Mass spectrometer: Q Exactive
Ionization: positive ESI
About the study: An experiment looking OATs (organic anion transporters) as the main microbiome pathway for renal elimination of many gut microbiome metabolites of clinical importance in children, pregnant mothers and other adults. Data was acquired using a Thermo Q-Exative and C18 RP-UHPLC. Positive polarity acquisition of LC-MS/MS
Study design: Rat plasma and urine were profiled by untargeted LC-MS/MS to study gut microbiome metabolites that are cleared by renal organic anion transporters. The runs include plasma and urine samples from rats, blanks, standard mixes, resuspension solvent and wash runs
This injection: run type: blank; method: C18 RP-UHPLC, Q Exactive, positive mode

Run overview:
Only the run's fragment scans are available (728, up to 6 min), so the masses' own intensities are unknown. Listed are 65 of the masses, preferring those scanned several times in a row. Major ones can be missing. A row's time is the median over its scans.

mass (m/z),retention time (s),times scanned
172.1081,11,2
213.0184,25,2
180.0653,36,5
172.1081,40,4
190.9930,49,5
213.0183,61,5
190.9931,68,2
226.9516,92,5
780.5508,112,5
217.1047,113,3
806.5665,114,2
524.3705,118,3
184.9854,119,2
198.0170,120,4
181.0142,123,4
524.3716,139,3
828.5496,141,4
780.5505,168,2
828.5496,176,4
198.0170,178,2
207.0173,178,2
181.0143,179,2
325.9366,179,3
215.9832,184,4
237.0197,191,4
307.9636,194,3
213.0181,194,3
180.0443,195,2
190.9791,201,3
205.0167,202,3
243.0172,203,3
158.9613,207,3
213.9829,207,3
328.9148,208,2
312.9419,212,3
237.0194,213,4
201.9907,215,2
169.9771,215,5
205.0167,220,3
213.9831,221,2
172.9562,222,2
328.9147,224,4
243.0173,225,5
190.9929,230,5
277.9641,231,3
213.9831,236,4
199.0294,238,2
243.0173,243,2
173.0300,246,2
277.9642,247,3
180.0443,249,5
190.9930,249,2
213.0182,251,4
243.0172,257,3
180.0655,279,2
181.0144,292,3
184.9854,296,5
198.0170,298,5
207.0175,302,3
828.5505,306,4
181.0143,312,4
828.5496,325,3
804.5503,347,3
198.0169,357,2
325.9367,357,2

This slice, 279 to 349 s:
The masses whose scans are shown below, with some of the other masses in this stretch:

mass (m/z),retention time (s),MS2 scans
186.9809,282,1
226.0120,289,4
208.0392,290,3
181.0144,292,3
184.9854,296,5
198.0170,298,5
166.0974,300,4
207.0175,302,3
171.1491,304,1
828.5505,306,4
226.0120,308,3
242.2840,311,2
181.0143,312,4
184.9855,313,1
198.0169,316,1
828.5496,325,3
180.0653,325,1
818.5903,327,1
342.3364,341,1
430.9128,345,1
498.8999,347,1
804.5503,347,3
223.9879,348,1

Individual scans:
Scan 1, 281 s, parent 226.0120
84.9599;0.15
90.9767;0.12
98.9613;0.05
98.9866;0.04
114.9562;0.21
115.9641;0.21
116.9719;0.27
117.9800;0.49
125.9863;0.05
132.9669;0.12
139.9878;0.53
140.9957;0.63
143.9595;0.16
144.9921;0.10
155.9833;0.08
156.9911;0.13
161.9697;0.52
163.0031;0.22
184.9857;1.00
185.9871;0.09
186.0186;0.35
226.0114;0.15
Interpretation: Reads as inorganic or metal-containing ion.

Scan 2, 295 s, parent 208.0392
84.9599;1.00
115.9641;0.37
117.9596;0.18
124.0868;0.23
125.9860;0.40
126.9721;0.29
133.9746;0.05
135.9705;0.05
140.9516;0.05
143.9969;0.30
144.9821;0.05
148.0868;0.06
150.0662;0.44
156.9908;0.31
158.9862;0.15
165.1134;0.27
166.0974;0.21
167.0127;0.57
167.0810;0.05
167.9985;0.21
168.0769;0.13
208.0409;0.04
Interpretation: Probably not a sample metabolite as such: calcium adduct ion, CaC7H10N3O2+.

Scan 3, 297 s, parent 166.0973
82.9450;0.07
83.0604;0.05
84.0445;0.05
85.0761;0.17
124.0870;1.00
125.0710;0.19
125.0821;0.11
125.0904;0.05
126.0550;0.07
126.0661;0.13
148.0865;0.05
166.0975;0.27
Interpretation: C8H12N3O+; most likely C8H11N3O as [M+H]+. No structure assigned.
Peaks:
  83.0604 C4H7N2+ loss of C4H5NO
  84.0445 C4H6NO+ loss of C4H6N2
  85.0761 C4H9N2+ loss of C4H3NO
  124.0870 C6H10N3+ loss of C2H2O
  125.0710 C6H9N2O+ loss of C2H3N
  126.0661 C5H8N3O+ loss of C3H4
  148.0865 C8H10N3+ loss of H2O
  166.0975 precursor
Ranked candidates for C8H11N3O [M+H]+:
  N-(2,5-dimethylpyrimidin-4-yl)acetamide, CC(=O)Nc1nc(C)ncc1C (in silico) (0.09)
  CC(=O)Nc1cnc(C)nc1C (in silico) (0.04)
  CC(=O)Nc1nc(C)cnc1C (in silico) (0.04)
  something else (0.83)

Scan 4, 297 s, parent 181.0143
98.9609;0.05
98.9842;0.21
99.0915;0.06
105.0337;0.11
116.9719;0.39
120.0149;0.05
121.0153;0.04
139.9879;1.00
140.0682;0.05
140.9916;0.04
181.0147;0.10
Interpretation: Probably not a sample metabolite as such: nickel adduct ion, NiC6H9N3+.

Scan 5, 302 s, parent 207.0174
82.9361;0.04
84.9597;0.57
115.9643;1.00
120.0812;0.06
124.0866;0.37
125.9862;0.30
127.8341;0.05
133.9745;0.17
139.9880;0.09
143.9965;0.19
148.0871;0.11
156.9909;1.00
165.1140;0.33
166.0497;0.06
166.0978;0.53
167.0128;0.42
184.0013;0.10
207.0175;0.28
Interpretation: Reads as inorganic or metal-containing ion. This scan alone may not settle the call.

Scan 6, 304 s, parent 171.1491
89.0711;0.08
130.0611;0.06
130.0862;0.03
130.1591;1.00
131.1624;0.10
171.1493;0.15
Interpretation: Ion formula probably C9H19N2O+. This spectrum alone may not be enough to confirm it. Some main peaks are unassigned, so the spectrum may be mixed.

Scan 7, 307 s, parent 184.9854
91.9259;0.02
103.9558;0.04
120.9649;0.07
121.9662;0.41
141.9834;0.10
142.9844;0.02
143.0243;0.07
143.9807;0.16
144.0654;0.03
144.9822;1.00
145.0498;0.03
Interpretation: Reads as inorganic or metal-containing ion.

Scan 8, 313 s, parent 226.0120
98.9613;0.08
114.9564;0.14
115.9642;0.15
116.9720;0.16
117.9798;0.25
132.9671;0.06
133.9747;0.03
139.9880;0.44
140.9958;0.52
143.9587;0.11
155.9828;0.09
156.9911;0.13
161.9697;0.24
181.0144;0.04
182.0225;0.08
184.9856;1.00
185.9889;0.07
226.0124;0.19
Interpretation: Reads as inorganic or metal-containing ion.

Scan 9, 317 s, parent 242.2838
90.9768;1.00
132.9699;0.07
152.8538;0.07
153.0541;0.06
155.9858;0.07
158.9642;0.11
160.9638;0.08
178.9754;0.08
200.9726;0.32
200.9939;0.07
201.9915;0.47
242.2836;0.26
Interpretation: Ion formula probably C16H36N+. Some main peaks are unassigned, so the spectrum may be mixed.

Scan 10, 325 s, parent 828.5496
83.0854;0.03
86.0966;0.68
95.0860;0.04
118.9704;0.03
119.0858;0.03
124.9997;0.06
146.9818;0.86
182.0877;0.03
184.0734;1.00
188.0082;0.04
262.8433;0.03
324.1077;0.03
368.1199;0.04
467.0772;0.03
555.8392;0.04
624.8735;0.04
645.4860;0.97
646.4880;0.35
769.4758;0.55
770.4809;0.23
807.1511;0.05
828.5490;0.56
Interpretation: Ion formula probably C46H80NNaO8P+.
Peaks:
  86.0966 C5H12N+
  95.0860 C7H11+
  146.9818 C2H5NaO4P+
  769.4758 C43H71NaO8P+ loss of C3H9N
  828.5490 precursor

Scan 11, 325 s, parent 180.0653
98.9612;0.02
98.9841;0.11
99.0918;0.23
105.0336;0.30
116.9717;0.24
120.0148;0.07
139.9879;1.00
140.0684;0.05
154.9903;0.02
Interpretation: Composition C9H10NO3+; not identified further. Some main peaks are unassigned, so the spectrum may be mixed.

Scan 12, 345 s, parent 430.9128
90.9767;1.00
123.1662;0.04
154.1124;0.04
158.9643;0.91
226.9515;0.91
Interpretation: Reads as salt cluster ion.

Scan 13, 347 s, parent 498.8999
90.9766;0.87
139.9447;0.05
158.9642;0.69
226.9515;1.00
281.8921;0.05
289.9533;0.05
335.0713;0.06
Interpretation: Reads as salt cluster ion.

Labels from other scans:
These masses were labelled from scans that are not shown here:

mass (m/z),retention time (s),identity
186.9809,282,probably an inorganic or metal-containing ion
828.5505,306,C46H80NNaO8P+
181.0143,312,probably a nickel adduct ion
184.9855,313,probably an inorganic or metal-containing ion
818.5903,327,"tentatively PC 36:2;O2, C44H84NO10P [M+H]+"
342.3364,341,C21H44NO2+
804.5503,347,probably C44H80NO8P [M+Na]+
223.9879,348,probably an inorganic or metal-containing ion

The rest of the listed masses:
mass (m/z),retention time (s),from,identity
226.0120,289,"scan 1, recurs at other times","probably an inorganic or metal-containing ion (perhaps background, or a peak's tail)"
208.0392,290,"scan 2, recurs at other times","probably a calcium adduct ion (perhaps background, or a peak's tail)"
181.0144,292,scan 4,probably a nickel adduct ion
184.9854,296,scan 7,probably an inorganic or metal-containing ion
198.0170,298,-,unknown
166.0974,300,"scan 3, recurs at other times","probably C8H11N3O [M+H]+ (perhaps background, or a peak's tail)"
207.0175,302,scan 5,probably an inorganic or metal-containing ion
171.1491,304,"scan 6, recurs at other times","tentatively C9H19N2O+ (the spectrum may be mixed) (perhaps background, or a peak's tail)"
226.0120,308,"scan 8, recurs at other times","probably an inorganic or metal-containing ion (perhaps background, or a peak's tail)"
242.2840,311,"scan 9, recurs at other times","tentatively C16H36N+ (the spectrum may be mixed) (perhaps background, or a peak's tail)"
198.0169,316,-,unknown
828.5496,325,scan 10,tentatively C46H80NNaO8P+
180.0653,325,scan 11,probably C9H10NO3+ (the spectrum may be mixed)
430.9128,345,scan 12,probably a salt cluster ion
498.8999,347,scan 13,probably a salt cluster ion